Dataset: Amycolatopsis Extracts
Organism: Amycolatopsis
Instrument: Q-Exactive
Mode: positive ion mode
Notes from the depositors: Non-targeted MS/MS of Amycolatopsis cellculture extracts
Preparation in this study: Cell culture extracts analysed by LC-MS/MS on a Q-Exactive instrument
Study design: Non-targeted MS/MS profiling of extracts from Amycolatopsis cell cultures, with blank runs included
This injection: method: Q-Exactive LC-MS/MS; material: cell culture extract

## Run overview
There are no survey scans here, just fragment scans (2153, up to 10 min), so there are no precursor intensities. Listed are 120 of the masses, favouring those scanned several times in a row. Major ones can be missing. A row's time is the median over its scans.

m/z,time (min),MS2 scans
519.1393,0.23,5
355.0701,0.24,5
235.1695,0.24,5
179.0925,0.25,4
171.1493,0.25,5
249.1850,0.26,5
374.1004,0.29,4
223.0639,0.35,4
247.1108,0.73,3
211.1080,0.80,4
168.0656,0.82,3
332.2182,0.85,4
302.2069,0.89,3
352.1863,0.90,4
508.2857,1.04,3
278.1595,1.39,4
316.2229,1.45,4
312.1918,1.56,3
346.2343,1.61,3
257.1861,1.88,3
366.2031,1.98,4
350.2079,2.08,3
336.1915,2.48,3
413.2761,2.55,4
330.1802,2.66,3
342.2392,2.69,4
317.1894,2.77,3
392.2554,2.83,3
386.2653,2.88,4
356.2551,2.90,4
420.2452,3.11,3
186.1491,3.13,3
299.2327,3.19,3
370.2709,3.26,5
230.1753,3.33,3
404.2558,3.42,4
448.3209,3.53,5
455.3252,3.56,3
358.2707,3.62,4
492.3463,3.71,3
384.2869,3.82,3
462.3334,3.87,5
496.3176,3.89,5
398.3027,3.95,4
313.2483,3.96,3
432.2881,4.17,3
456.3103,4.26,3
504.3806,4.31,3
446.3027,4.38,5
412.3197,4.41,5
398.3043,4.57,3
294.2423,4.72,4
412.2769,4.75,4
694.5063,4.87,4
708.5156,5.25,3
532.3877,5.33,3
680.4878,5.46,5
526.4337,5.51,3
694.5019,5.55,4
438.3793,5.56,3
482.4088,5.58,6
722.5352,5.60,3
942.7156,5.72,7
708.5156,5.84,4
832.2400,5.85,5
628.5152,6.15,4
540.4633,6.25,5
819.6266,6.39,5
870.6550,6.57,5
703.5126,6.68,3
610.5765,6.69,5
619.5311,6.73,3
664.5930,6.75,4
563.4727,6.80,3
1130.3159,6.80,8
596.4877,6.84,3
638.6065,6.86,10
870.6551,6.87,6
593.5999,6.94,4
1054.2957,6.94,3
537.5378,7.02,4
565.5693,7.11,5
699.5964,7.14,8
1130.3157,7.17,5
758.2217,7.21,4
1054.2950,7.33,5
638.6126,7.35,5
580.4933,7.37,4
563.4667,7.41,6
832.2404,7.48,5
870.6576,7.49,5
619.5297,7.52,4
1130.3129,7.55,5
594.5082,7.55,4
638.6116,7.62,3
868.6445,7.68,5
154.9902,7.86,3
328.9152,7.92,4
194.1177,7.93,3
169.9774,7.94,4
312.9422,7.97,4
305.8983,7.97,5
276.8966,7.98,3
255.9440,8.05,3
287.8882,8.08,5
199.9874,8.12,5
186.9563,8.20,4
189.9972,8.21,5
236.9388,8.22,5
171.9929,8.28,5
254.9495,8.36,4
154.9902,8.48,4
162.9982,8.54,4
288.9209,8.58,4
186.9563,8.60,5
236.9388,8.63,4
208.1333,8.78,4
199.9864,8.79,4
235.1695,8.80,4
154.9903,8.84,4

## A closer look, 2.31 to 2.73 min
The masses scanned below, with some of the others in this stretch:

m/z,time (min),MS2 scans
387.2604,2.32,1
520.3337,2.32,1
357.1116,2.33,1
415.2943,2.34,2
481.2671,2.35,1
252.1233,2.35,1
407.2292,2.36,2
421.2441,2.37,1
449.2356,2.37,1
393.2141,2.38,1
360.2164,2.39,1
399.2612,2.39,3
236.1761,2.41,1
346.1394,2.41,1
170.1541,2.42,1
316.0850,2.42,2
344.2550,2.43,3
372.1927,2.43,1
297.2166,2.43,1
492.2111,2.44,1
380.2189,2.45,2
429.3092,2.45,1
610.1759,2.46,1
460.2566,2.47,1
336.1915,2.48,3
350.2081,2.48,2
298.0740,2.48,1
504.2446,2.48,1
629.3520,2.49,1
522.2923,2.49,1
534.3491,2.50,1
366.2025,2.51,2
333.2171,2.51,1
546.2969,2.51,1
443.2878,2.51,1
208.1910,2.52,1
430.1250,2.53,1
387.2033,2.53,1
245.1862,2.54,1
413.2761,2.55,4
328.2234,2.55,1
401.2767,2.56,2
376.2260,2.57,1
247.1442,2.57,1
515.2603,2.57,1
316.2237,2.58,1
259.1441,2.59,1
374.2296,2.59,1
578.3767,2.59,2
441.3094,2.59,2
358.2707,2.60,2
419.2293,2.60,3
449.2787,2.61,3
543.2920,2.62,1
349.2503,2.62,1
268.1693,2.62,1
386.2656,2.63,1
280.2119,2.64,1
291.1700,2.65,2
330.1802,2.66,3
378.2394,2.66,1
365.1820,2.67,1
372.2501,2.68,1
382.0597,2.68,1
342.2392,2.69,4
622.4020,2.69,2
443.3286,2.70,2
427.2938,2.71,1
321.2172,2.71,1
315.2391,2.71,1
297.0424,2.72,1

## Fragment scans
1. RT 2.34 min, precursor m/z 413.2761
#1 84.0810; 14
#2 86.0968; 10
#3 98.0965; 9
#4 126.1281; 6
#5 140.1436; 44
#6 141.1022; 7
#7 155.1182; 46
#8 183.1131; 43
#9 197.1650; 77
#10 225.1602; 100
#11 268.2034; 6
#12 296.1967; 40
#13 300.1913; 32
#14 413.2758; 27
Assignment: Ion C20H37N4O5+, likely [M+H]+ of C20H36N4O5; structure open.
Peaks:
m/z 413.2758 precursor
m/z 300.1913 C14H26N3O4+ (loss of C6H11NO)
m/z 296.1967 C15H26N3O3+ (loss of C5H11NO2)
m/z 225.1602 C12H21N2O2+ (loss of C8H16N2O3)
m/z 197.1650 C11H21N2O+
m/z 183.1131 C9H15N2O2+
m/z 155.1182 C8H15N2O+
m/z 141.1022 C7H13N2O+
m/z 140.1436 C9H18N+
m/z 126.1281 C8H16N+
m/z 98.0965 C6H12N+
m/z 86.0968 C5H12N+
m/z 84.0810 C5H10N+

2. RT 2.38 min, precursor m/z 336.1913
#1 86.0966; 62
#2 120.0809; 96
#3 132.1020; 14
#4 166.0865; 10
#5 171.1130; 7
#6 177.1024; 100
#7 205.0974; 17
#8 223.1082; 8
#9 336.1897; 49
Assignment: Tentatively Gly-Leu-Phe, CC(C)CC(NC(=O)CN)C(=O)NC(Cc1ccccc1)C(=O)O or a related isomer (C17H25N3O4, [M+H]+).
Structure candidates for C17H25N3O4 [M+H]+, most likely first:
Gly-Leu-Phe, CC(C)CC(NC(=O)CN)C(=O)NC(Cc1ccccc1)C(=O)O, p=0.29
Gly-Phe-Leu, CC(C)CC(NC(=O)C(Cc1ccccc1)NC(=O)CN)C(=O)O, p=0.05
Gly-Phe-Ile, CCC(C)C(NC(=O)C(Cc1ccccc1)NC(=O)CN)C(=O)O, p=0.05
Gly-Ile-Phe, CCC(C)C(NC(=O)CN)C(=O)NC(Cc1ccccc1)C(=O)O, p=0.05
not listed, p=0.56
Peaks:
m/z 336.1897 precursor
m/z 223.1082 C11H15N2O3+ (loss of C6H11NO)
m/z 205.0974 C11H13N2O2+ (loss of C6H13NO2)
m/z 177.1024 C10H13N2O+ (loss of C7H13NO3)
m/z 171.1130 C8H15N2O2+ (loss of C9H11NO2)
m/z 166.0865 C9H12NO2+ (loss of C8H14N2O2)
m/z 132.1020 C6H14NO2+
m/z 120.0809 C8H10N+
m/z 86.0966 C5H12N+

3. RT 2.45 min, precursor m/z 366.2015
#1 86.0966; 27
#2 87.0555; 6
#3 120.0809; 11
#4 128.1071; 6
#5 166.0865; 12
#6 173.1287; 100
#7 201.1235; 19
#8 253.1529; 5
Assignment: Tentatively Ser-Leu-Phe, CC(C)CC(NC(=O)C(N)CO)C(=O)NC(Cc1ccccc1)C(=O)O or a related isomer (C18H27N3O5, [M+H]+).
Structure candidates for C18H27N3O5 [M+H]+, most likely first:
Ser-Leu-Phe, CC(C)CC(NC(=O)C(N)CO)C(=O)NC(Cc1ccccc1)C(=O)O, p=0.26
Ser-Ile-Phe, CCC(C)C(NC(=O)C(N)CO)C(=O)NC(Cc1ccccc1)C(=O)O, p=0.07
not listed, p=0.67
Peaks:
m/z 201.1235 C9H17N2O3+ (loss of C9H11NO2)
m/z 173.1287 C8H17N2O2+ (loss of C10H11NO3)
m/z 166.0865 C9H12NO2+
m/z 128.1071 C7H14NO+
m/z 120.0809 C8H10N+
m/z 87.0555 C3H7N2O+
m/z 86.0966 C5H12N+

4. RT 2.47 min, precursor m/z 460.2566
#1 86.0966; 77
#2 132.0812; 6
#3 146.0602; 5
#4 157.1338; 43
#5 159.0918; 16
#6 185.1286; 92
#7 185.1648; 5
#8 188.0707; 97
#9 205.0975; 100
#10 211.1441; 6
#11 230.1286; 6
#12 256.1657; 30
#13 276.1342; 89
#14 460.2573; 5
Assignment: Ion C23H34N5O5+, likely [M+H]+ of C23H33N5O5; structure open.
Structure candidates for C23H33N5O5 [M+H]+, most likely first:
CC(C)CC(N)C(=O)NC(C)C(=O)NC(C)C(=O)NC(Cc1c[nH]c2ccccc12)C(=O)O (in silico), p=0.05
CCC(C)C(NC(=O)C(C)N)C(=O)NC(C)C(=O)NC(Cc1c[nH]c2ccccc12)C(=O)O (in silico), p=0.03
CCC(C)C(N)C(=O)NC(C)C(=O)NC(C)C(=O)NC(Cc1c[nH]c2ccccc12)C(=O)O (in silico), p=0.03
CC(C)CC(NC(=O)C(C)N)C(=O)NC(C)C(=O)NC(Cc1c[nH]c2ccccc12)C(=O)O (in silico), p=0.03
not listed, p=0.86
Peaks:
m/z 460.2573 precursor
m/z 276.1342 C14H18N3O3+ (loss of C9H16N2O2)
m/z 256.1657 C12H22N3O3+
m/z 230.1286 C13H16N3O+
m/z 211.1441 C11H19N2O2+
m/z 205.0975 C11H13N2O2+
m/z 188.0707 C11H10NO2+
m/z 185.1648 C10H21N2O+
m/z 185.1286 C9H17N2O2+
m/z 159.0918 C10H11N2+
m/z 157.1338 C8H17N2O+
m/z 146.0602 C9H8NO+
m/z 132.0812 C9H10N+
m/z 86.0966 C5H12N+

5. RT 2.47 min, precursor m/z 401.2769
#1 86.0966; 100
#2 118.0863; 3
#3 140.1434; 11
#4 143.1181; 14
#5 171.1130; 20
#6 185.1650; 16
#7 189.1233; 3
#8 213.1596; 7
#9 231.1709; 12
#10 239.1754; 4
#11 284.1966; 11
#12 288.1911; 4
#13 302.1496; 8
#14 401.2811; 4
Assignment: Ion C19H37N4O5+, likely [M+H]+ of C19H36N4O5; structure open.
Peaks:
m/z 284.1966 C14H26N3O3+ (loss of C5H11NO2)
m/z 231.1709 C11H23N2O3+ (loss of C8H14N2O2)
m/z 213.1596 C11H21N2O2+ (loss of C8H16N2O3)
m/z 185.1650 C10H21N2O+
m/z 171.1130 C8H15N2O2+
m/z 143.1181 C7H15N2O+
m/z 140.1434 C9H18N+
m/z 86.0966 C5H12N+

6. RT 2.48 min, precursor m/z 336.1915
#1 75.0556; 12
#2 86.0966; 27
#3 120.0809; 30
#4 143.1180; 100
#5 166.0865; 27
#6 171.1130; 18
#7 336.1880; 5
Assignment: Ion C17H26N3O4+, likely [M+H]+ of C17H25N3O4; structure open.
Structure candidates for C17H25N3O4 [M+H]+, most likely first:
Gly-Leu-Phe, CC(C)CC(NC(=O)CN)C(=O)NC(Cc1ccccc1)C(=O)O, p=0.20
Leu-Gly-Phe, CC(C)CC(N)C(=O)NCC(=O)NC(Cc1ccccc1)C(=O)O, p=0.05
Val-Ala-Phe, CC(NC(=O)C(N)C(C)C)C(=O)NC(Cc1ccccc1)C(=O)O, p=0.04
not listed, p=0.71
Peaks:
m/z 171.1130 C8H15N2O2+ (loss of C9H11NO2)
m/z 166.0865 C9H12NO2+ (loss of C8H14N2O2)
m/z 143.1180 C7H15N2O+ (loss of C10H11NO3)
m/z 120.0809 C8H10N+
m/z 86.0966 C5H12N+
m/z 75.0556 C2H7N2O+

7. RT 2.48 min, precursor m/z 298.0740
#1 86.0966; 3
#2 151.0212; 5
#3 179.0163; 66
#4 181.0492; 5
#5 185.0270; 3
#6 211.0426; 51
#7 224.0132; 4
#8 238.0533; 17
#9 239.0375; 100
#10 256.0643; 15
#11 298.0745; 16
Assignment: The ion is C13H16NO5S+. Another ion of the same compound would help confirm this.
Peaks:
m/z 298.0745 precursor
m/z 256.0643 C11H14NO4S+ (loss of C2H2O)
m/z 239.0375 C11H11O4S+ (loss of C2H5NO)
m/z 238.0533 C11H12NO3S+ (loss of C2H4O2)
m/z 211.0426 C10H11O3S+ (loss of C3H5NO2)
m/z 181.0492 C9H9O4+ (loss of C4H7NOS)
m/z 179.0163 C9H7O2S+ (loss of C4H9NO3)
m/z 151.0212 C8H7OS+ (loss of C5H9NO4)

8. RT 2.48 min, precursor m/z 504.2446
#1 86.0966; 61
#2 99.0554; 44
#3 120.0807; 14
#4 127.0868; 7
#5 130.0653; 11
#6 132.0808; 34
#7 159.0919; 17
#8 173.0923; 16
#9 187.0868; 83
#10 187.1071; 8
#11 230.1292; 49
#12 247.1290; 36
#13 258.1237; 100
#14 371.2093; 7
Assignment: Ion C24H34N5O7+, likely [M+H]+ of C24H33N5O7; structure open.
Peaks:
m/z 258.1237 C14H16N3O2+
m/z 247.1290 C10H19N2O5+
m/z 230.1292 C13H16N3O+
m/z 187.1071 C8H15N2O3+
m/z 187.0868 C11H11N2O+
m/z 173.0923 C7H13N2O3+
m/z 159.0919 C10H11N2+
m/z 132.0808 C9H10N+
m/z 130.0653 C9H8N+
m/z 127.0868 C6H11N2O+
m/z 120.0807 C8H10N+
m/z 99.0554 C4H7N2O+
m/z 86.0966 C5H12N+

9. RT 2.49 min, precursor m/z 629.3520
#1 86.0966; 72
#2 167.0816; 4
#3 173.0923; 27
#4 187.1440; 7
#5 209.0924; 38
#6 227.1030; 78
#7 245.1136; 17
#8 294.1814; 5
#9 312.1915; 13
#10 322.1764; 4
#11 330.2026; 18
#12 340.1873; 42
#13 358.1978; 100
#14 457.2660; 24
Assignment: By mass alone: 173.0923 C7H13N2O3+, 86.0966 C5H12N+. Possible markers: 86.0966 (leucine or isoleucine immonium).

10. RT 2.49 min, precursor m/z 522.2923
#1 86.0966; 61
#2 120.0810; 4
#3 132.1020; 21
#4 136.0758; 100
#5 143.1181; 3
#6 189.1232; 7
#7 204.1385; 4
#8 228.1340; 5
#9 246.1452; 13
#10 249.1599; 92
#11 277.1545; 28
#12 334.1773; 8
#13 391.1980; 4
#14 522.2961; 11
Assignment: Ion C25H40N5O7+, likely [M+H]+ of C25H39N5O7; structure open.
Structure candidates for C25H39N5O7 [M+H]+, most likely first:
CC(C)CC(NC(=O)CNC(=O)CNC(=O)C(CC(C)C)NC(=O)C(N)Cc1ccc(O)cc1)C(=O)O (in silico), p=0.20
not listed, p=0.80
Peaks:
m/z 522.2961 precursor
m/z 334.1773 C17H24N3O4+ (loss of C8H16N2O3)
m/z 277.1545 C15H21N2O3+
m/z 249.1599 C14H21N2O2+
m/z 246.1452 C10H20N3O4+
m/z 228.1340 C10H18N3O3+
m/z 189.1232 C8H17N2O3+
m/z 136.0758 C8H10NO+
m/z 132.1020 C6H14NO2+
m/z 86.0966 C5H12N+

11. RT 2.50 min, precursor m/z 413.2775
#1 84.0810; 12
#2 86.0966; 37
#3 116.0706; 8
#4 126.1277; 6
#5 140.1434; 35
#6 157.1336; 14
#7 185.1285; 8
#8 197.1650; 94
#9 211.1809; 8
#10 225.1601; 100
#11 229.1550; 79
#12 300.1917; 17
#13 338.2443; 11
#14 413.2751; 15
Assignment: Ion C20H37N4O5+, likely [M+H]+ of C20H36N4O5; structure open.
Peaks:
m/z 413.2751 precursor
m/z 338.2443 C18H32N3O3+ (loss of C2H5NO2)
m/z 300.1917 C14H26N3O4+ (loss of C6H11NO)
m/z 229.1550 C11H21N2O3+ (loss of C9H16N2O2)
m/z 225.1601 C12H21N2O2+ (loss of C8H16N2O3)
m/z 211.1809 C12H23N2O+
m/z 197.1650 C11H21N2O+
m/z 185.1285 C9H17N2O2+
m/z 157.1336 C8H17N2O+
m/z 140.1434 C9H18N+
m/z 126.1277 C8H16N+
m/z 116.0706 C5H10NO2+
m/z 86.0966 C5H12N+
m/z 84.0810 C5H10N+

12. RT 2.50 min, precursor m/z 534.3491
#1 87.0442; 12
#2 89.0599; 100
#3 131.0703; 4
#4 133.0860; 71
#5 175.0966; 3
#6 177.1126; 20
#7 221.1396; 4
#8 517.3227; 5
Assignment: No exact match. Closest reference: undecaethylene glycol, OCCOCCOCCOCCOCCOCCOCCOCCOCCOCCOCCO ([M+NH4]+ 520.3328), shifted by +14.0157 (+CH2). That gives C23H48O12 ([M+NH4]+). Likely change: one more CH2 (methylated form or homolog).
Peaks:
m/z 517.3227 C23H49O12+ (loss of NH3)
m/z 221.1396 C10H21O5+
m/z 177.1126 C8H17O4+
m/z 175.0966 C8H15O4+
m/z 133.0860 C6H13O3+
m/z 131.0703 C6H11O3+
m/z 89.0599 C4H9O2+
m/z 87.0442 C4H7O2+

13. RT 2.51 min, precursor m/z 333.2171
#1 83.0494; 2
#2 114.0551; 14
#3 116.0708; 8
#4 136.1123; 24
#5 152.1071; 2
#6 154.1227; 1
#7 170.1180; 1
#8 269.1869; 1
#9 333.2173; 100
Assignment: The ion is C19H29N2O3+.
Peaks:
m/z 333.2173 precursor
m/z 170.1180 C9H16NO2+ (loss of C10H13NO)
m/z 154.1227 C9H16NO+ (loss of C10H13NO2)
m/z 152.1071 C9H14NO+ (loss of C10H15NO2)
m/z 136.1123 C9H14N+ (loss of C10H15NO3)
m/z 116.0708 C5H10NO2+
m/z 114.0551 C5H8NO2+
m/z 83.0494 C5H7O+

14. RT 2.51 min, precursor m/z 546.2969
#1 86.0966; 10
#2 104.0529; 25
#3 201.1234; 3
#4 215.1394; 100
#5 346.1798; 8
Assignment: Tentative composition C24H44N5O7S+.
Structure candidates for C24H43N5O7S [M+H]+, most likely first:
CCC(C)C(NC(=O)C(N)CO)C(=O)NC(CCSC)C(=O)N1CCCC1C(=O)NC(C(=O)O)C(C)C (in silico), p=0.12
not listed, p=0.88
Peaks:
m/z 346.1798 C15H28N3O4S+
m/z 215.1394 C10H19N2O3+
m/z 104.0529 C4H10NS+
m/z 86.0966 C5H12N+

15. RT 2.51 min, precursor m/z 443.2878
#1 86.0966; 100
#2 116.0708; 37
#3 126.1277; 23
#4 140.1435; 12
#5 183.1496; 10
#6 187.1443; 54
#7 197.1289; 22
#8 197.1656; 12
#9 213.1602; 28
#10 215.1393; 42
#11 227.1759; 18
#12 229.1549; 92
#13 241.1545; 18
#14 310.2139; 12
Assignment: Ion C21H39N4O6+, likely [M+H]+ of C21H38N4O6; structure open.
Peaks:
m/z 241.1545 C12H21N2O3+
m/z 229.1549 C11H21N2O3+
m/z 227.1759 C12H23N2O2+
m/z 215.1393 C10H19N2O3+
m/z 213.1602 C11H21N2O2+
m/z 197.1656 C11H21N2O+
m/z 197.1289 C10H17N2O2+
m/z 187.1443 C9H19N2O2+
m/z 183.1496 C10H19N2O+
m/z 140.1435 C9H18N+
m/z 126.1277 C8H16N+
m/z 116.0708 C5H10NO2+
m/z 86.0966 C5H12N+

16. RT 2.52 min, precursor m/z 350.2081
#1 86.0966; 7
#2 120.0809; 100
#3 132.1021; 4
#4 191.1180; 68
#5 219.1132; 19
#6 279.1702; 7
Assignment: Ion C18H28N3O4+, likely [M+H]+ of C18H27N3O4; structure open.
Structure candidates for C18H27N3O4 [M+H]+, most likely first:
Ala-Phe-Leu, CC(C)CC(NC(=O)C(Cc1ccccc1)NC(=O)C(C)N)C(=O)O, p=0.16
Ala-Phe-Ile, CCC(C)C(NC(=O)C(Cc1ccccc1)NC(=O)C(C)N)C(=O)O, p=0.12
not listed, p=0.72
Peaks:
m/z 279.1702 C15H23N2O3+ (loss of C3H5NO)
m/z 219.1132 C12H15N2O2+ (loss of C6H13NO2)
m/z 191.1180 C11H15N2O+ (loss of C7H13NO3)
m/z 132.1021 C6H14NO2+
m/z 120.0809 C8H10N+
m/z 86.0966 C5H12N+

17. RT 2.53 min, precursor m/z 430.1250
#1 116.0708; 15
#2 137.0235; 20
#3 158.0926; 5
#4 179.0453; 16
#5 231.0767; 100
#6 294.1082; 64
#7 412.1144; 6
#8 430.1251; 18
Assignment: Tentative formulas, best first: C20H20N3O8+, score 0.77. The first would be C20H19N3O8 as [M+H]+. Assuming C20H20N3O8+: fragments: 412.1144 C20H18N3O7+, 294.1082 C13H16N3O5+, 231.0767 C12H11N2O3+, 179.0453 C8H7N2O3+, 158.0926 C6H12N3O2+, 137.0235 C7H5O3+, 116.0708 C5H10NO2+.

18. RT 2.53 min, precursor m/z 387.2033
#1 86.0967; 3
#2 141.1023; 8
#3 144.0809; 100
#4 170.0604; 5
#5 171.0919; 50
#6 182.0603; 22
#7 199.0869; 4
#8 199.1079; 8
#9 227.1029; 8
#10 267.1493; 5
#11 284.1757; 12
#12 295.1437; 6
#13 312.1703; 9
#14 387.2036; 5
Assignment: Tentative composition C20H27N4O4+.
Peaks:
m/z 387.2036 precursor
m/z 312.1703 C18H22N3O2+ (loss of C2H5NO2)
m/z 295.1437 C18H19N2O2+ (loss of C2H8N2O2)
m/z 284.1757 C17H22N3O+ (loss of C3H5NO3)
m/z 267.1493 C17H19N2O+ (loss of C3H8N2O3)
m/z 227.1029 C10H15N2O4+ (loss of C10H12N2)
m/z 199.1079 C9H15N2O3+ (loss of C11H12N2O)
m/z 182.0603 C12H8NO+
m/z 171.0919 C11H11N2+
m/z 170.0604 C11H8NO+
m/z 144.0809 C10H10N+
m/z 141.1023 C7H13N2O+

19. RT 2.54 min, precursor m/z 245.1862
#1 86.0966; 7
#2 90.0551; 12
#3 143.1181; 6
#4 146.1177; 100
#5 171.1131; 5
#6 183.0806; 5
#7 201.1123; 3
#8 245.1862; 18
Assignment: Ion C12H25N2O3+, likely [M+H]+ of C12H24N2O3; structure open. Class: Carboxylic acids and derivatives.
Structure candidates for C12H24N2O3 [M+H]+, most likely first:
CC(C)COC(=O)C(C)NC(=O)C(N)C(C)C, p=0.19
CCCCOC(=O)C(C)NC(=O)C(N)C(C)C (in silico), p=0.13
not listed, p=0.68
Peaks:
m/z 245.1862 precursor
m/z 171.1131 C8H15N2O2+ (loss of C4H10O)
m/z 146.1177 C7H16NO2+ (loss of C5H9NO)
m/z 143.1181 C7H15N2O+ (loss of C5H10O2)
m/z 90.0551 C3H8NO2+ (loss of C9H17NO)
m/z 86.0966 C5H12N+ (loss of C7H13NO3)

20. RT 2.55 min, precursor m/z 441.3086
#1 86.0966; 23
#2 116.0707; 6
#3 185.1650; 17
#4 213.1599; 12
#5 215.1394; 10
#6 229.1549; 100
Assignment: Ion C22H41N4O5+, likely [M+H]+ of C22H40N4O5; structure open.
Peaks:
m/z 229.1549 C11H21N2O3+
m/z 215.1394 C10H19N2O3+
m/z 213.1599 C11H21N2O2+
m/z 185.1650 C10H21N2O+
m/z 116.0707 C5H10NO2+
m/z 86.0966 C5H12N+

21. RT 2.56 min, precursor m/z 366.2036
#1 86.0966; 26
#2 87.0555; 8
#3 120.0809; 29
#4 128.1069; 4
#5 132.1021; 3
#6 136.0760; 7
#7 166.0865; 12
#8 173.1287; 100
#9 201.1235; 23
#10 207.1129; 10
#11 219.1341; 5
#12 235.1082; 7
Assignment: Tentatively Ser-Leu-Phe, CC(C)CC(NC(=O)C(N)CO)C(=O)NC(Cc1ccccc1)C(=O)O or a related isomer (C18H27N3O5, [M+H]+).
Structure candidates for C18H27N3O5 [M+H]+, most likely first:
Ser-Leu-Phe, CC(C)CC(NC(=O)C(N)CO)C(=O)NC(Cc1ccccc1)C(=O)O, p=0.26
Ser-Ile-Phe, CCC(C)C(NC(=O)C(N)CO)C(=O)NC(Cc1ccccc1)C(=O)O, p=0.07
not listed, p=0.67
Peaks:
m/z 235.1082 C12H15N2O3+ (loss of C6H13NO2)
m/z 219.1341 C9H19N2O4+ (loss of C9H9NO)
m/z 207.1129 C11H15N2O2+ (loss of C7H13NO3)
m/z 201.1235 C9H17N2O3+ (loss of C9H11NO2)
m/z 173.1287 C8H17N2O2+ (loss of C10H11NO3)
m/z 166.0865 C9H12NO2+
m/z 136.0760 C8H10NO+
m/z 128.1069 C7H14NO+
m/z 120.0809 C8H10N+
m/z 87.0555 C3H7N2O+
m/z 86.0966 C5H12N+

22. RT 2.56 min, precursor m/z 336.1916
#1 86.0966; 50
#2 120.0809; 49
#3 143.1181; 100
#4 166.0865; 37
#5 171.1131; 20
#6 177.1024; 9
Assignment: Ion C17H26N3O4+, likely [M+H]+ of C17H25N3O4; structure open.
Structure candidates for C17H25N3O4 [M+H]+, most likely first:
Gly-Leu-Phe, CC(C)CC(NC(=O)CN)C(=O)NC(Cc1ccccc1)C(=O)O, p=0.20
Leu-Gly-Phe, CC(C)CC(N)C(=O)NCC(=O)NC(Cc1ccccc1)C(=O)O, p=0.05
Val-Ala-Phe, CC(NC(=O)C(N)C(C)C)C(=O)NC(Cc1ccccc1)C(=O)O, p=0.04
not listed, p=0.71
Peaks:
m/z 177.1024 C10H13N2O+ (loss of C7H13NO3)
m/z 171.1131 C8H15N2O2+ (loss of C9H11NO2)
m/z 166.0865 C9H12NO2+ (loss of C8H14N2O2)
m/z 143.1181 C7H15N2O+ (loss of C10H11NO3)
m/z 120.0809 C8H10N+
m/z 86.0966 C5H12N+

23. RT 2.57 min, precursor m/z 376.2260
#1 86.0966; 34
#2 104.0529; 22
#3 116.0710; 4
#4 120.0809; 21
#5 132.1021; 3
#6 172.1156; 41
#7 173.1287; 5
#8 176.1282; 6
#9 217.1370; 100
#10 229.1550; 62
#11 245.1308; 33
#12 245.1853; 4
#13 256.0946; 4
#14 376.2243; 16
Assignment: Tentative composition C20H30N3O4+.

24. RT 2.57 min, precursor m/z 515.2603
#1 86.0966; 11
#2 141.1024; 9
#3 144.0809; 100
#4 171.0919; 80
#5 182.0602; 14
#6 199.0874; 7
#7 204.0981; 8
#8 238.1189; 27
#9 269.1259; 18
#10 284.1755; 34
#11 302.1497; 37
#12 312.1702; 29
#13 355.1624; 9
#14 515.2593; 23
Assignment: By mass alone: 171.0919 C11H11N2+, 144.0809 C10H10N+, 141.1024 C7H13N2O+, 86.0966 C5H12N+.

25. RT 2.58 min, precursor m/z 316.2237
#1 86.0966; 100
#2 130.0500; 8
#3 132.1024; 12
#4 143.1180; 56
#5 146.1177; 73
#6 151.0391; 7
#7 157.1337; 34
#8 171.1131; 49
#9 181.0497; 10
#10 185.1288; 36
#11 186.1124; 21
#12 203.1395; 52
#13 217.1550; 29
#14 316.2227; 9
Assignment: Ion C15H30N3O4+, likely [M+H]+ of C15H29N3O4; structure open.
Peaks:
m/z 316.2227 precursor
m/z 217.1550 C10H21N2O3+ (loss of C5H9NO)
m/z 203.1395 C9H19N2O3+ (loss of C6H11NO)
m/z 186.1124 C9H16NO3+ (loss of C6H14N2O)
m/z 185.1288 C9H17N2O2+ (loss of C6H13NO2)
m/z 171.1131 C8H15N2O2+ (loss of C7H15NO2)
m/z 157.1337 C8H17N2O+ (loss of C7H13NO3)
m/z 151.0391 C8H7O3+
m/z 146.1177 C7H16NO2+ (loss of C8H14N2O2)
m/z 143.1180 C7H15N2O+ (loss of C8H15NO3)
m/z 132.1024 C6H14NO2+ (loss of C9H16N2O2)
m/z 130.0500 C5H8NO3+ (loss of C10H22N2O)
m/z 86.0966 C5H12N+

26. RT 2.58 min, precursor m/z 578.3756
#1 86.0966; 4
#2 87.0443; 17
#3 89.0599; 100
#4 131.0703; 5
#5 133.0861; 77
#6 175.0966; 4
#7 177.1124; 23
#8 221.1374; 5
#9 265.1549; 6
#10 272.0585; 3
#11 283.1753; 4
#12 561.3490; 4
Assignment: Ion C25H56NO13+, likely [M+NH4]+ of C25H52O13; structure open.
Peaks:
m/z 221.1374 C10H21O5+
m/z 177.1124 C8H17O4+
m/z 133.0861 C6H13O3+
m/z 131.0703 C6H11O3+
m/z 89.0599 C4H9O2+
m/z 87.0443 C4H7O2+

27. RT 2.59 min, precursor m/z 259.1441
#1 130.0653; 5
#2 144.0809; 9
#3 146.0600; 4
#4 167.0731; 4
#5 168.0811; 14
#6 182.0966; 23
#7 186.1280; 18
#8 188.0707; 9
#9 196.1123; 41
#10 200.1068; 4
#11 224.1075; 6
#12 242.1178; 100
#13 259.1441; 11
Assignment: The ion is C15H19N2O2+.
Peaks:
m/z 259.1441 precursor
m/z 242.1178 C15H16NO2+ (loss of NH3)
m/z 224.1075 C15H14NO+ (loss of H2O + NH3)
m/z 196.1123 C14H14N+ (loss of CH5NO2)
m/z 188.0707 C11H10NO2+ (loss of C4H9N)
m/z 186.1280 C13H16N+ (loss of C2H3NO2)
m/z 182.0966 C13H12N+ (loss of C2H7NO2)
m/z 168.0811 C12H10N+ (loss of C3H9NO2)
m/z 144.0809 C10H10N+ (loss of C5H9NO2)
m/z 130.0653 C9H8N+ (loss of C6H11NO2)

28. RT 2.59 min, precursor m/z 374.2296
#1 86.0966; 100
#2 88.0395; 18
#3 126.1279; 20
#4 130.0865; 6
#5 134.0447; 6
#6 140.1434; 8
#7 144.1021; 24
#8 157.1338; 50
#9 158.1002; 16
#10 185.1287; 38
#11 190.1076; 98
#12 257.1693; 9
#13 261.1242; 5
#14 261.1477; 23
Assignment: Tentative formulas, best first: C17H32N3O6+, score 0.15. By mass alone: 157.1338 C8H17N2O+, 144.1021 C7H14NO2+, 140.1434 C9H18N+, 130.0865 C6H12NO2+, 126.1279 C8H16N+, 88.0395 C3H6NO2+, 86.0966 C5H12N+. Possible markers: 86.0966 (leucine or isoleucine immonium).

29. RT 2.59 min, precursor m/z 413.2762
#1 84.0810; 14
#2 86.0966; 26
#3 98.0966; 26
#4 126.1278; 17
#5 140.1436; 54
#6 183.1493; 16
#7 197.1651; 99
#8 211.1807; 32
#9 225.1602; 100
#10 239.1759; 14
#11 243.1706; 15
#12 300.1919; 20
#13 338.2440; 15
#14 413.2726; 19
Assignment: Ion C20H37N4O5+, likely [M+H]+ of C20H36N4O5; structure open.
Peaks:
m/z 413.2726 precursor
m/z 338.2440 C18H32N3O3+ (loss of C2H5NO2)
m/z 300.1919 C14H26N3O4+ (loss of C6H11NO)
m/z 243.1706 C12H23N2O3+ (loss of C8H14N2O2)
m/z 239.1759 C13H23N2O2+ (loss of C7H14N2O3)
m/z 225.1602 C12H21N2O2+ (loss of C8H16N2O3)
m/z 211.1807 C12H23N2O+
m/z 197.1651 C11H21N2O+
m/z 183.1493 C10H19N2O+
m/z 140.1436 C9H18N+
m/z 126.1278 C8H16N+
m/z 98.0966 C6H12N+
m/z 86.0966 C5H12N+
m/z 84.0810 C5H10N+

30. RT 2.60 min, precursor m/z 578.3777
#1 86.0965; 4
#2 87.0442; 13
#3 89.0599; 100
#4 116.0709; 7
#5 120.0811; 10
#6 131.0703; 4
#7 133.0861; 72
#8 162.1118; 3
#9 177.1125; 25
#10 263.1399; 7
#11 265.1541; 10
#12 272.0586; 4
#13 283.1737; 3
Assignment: Ion C25H56NO13+, likely [M+NH4]+ of C25H52O13; structure open.
Peaks:
m/z 177.1125 C8H17O4+
m/z 133.0861 C6H13O3+
m/z 89.0599 C4H9O2+
m/z 87.0442 C4H7O2+

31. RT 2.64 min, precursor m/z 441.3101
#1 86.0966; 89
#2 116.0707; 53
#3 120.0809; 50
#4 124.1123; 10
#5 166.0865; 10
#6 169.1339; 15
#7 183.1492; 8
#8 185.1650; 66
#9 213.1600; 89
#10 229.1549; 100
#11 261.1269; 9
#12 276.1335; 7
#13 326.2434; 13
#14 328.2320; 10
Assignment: Ion C22H41N4O5+, likely [M+H]+ of C22H40N4O5; structure open.
Peaks:
m/z 326.2434 C17H32N3O3+ (loss of C5H9NO2)
m/z 229.1549 C11H21N2O3+
m/z 213.1600 C11H21N2O2+
m/z 185.1650 C10H21N2O+
m/z 183.1492 C10H19N2O+
m/z 169.1339 C9H17N2O+
m/z 166.0865 C9H12NO2+
m/z 124.1123 C8H14N+
m/z 120.0809 C8H10N+
m/z 116.0707 C5H10NO2+
m/z 86.0966 C5H12N+

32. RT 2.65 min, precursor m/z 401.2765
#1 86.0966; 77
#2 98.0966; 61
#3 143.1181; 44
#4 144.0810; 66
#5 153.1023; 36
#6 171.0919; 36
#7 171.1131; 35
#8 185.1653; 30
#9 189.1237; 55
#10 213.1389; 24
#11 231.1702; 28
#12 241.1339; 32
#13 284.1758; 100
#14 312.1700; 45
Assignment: Ion C19H37N4O5+, likely [M+H]+ of C19H36N4O5; structure open. A better scan would help confirm this.
Peaks:
m/z 284.1758 C17H22N3O+
m/z 231.1702 C11H23N2O3+ (loss of C8H14N2O2)
m/z 213.1389 C14H17N2+
m/z 189.1237 C8H17N2O3+
m/z 185.1653 C10H21N2O+
m/z 171.1131 C8H15N2O2+
m/z 171.0919 C11H11N2+
m/z 153.1023 C8H13N2O+
m/z 144.0810 C10H10N+
m/z 143.1181 C7H15N2O+
m/z 98.0966 C6H12N+
m/z 86.0966 C5H12N+

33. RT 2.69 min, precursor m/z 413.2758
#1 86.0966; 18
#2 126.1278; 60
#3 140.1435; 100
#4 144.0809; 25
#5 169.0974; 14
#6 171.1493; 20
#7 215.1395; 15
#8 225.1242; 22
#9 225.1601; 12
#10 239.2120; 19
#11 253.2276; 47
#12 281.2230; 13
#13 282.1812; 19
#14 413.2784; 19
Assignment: Tentative composition C20H37N4O5+.
Peaks:
m/z 413.2784 precursor
m/z 282.1812 C14H24N3O3+ (loss of C6H13NO2)
m/z 281.2230 C16H29N2O2+ (loss of C4H8N2O3)
m/z 253.2276 C15H29N2O+ (loss of C5H8N2O4)
m/z 239.2120 C14H27N2O+ (loss of C6H10N2O4)
m/z 225.1601 C12H21N2O2+ (loss of C8H16N2O3)
m/z 225.1242 C11H17N2O3+ (loss of C9H20N2O2)
m/z 215.1395 C10H19N2O3+ (loss of C10H18N2O2)
m/z 171.1493 C9H19N2O+
m/z 169.0974 C8H13N2O2+
m/z 144.0809 C10H10N+
m/z 140.1435 C9H18N+
m/z 126.1278 C8H16N+
m/z 86.0966 C5H12N+

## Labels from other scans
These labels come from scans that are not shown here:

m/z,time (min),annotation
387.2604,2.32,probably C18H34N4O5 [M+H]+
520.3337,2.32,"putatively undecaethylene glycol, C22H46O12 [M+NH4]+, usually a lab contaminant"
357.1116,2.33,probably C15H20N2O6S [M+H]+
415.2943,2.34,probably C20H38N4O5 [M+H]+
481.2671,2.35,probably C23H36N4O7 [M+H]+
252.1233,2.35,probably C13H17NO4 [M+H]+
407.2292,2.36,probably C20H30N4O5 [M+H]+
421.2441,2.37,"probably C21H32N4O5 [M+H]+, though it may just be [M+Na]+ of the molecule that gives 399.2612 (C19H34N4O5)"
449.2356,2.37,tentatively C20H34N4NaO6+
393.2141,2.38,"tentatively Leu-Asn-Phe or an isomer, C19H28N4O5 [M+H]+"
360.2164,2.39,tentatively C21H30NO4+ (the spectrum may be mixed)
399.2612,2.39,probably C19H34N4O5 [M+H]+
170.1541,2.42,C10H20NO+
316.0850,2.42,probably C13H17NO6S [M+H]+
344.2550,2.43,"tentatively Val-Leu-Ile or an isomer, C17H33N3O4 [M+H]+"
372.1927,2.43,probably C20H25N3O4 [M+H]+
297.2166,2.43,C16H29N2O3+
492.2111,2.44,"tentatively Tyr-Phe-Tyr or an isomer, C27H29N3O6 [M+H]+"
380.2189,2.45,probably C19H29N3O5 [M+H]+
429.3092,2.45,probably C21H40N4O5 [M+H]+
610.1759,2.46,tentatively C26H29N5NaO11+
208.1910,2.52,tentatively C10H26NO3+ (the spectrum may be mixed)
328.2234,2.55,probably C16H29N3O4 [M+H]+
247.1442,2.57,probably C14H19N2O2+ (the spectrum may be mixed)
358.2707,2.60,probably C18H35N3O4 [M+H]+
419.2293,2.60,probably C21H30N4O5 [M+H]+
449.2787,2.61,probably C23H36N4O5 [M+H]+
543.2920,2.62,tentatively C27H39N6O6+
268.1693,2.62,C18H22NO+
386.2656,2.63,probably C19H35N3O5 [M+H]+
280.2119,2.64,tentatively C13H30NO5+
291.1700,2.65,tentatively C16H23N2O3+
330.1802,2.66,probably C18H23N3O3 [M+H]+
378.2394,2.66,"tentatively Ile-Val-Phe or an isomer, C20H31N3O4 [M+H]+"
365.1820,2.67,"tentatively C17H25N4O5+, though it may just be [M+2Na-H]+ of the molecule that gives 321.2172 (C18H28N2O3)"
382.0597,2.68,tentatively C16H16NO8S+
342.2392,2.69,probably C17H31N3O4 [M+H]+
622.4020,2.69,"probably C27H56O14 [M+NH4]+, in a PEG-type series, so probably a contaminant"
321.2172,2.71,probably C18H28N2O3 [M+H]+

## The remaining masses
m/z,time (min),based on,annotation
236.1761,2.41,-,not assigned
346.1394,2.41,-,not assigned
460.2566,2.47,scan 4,probably C23H33N5O5 [M+H]+
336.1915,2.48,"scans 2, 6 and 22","tentatively Gly-Leu-Phe or an isomer, C17H25N3O4 [M+H]+"
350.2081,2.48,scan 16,probably C18H27N3O4 [M+H]+
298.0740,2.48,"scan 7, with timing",probably [M+H-H2O]+ of the molecule that gives 316.0850 (C13H17NO6S)
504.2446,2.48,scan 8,probably C24H33N5O7 [M+H]+
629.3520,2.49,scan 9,not assigned
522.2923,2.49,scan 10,probably C25H39N5O7 [M+H]+
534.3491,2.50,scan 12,"probably C23H48O12 [M+NH4]+, in a PEG-type series, so probably a contaminant"
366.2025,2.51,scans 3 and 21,"tentatively Ser-Leu-Phe or an isomer, C18H27N3O5 [M+H]+"
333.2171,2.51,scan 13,C19H29N2O3+
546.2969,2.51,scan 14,tentatively C24H44N5O7S+
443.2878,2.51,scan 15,probably C21H38N4O6 [M+H]+
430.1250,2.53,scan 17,not assigned
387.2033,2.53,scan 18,tentatively C20H27N4O4+
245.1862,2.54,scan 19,probably C12H24N2O3 [M+H]+
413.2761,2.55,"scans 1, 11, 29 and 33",probably C20H36N4O5 [M+H]+
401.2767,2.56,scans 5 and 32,probably C19H36N4O5 [M+H]+
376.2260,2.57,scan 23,tentatively C20H30N3O4+
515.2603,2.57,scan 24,not assigned
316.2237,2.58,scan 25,probably C15H29N3O4 [M+H]+
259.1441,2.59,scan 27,C15H19N2O2+
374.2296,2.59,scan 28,not assigned
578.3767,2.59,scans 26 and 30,"probably C25H52O13 [M+NH4]+, in a PEG-type series, so probably a contaminant"
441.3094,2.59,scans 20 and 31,probably C22H40N4O5 [M+H]+
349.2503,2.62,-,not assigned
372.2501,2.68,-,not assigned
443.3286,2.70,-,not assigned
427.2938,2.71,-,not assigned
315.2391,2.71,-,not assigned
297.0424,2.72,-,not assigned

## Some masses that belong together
- At 2.42 min, 2 masses probably come from one molecule, C13H17NO6S: 316.0850 [M+H]+ and 298.0740 [M+H-H2O]+.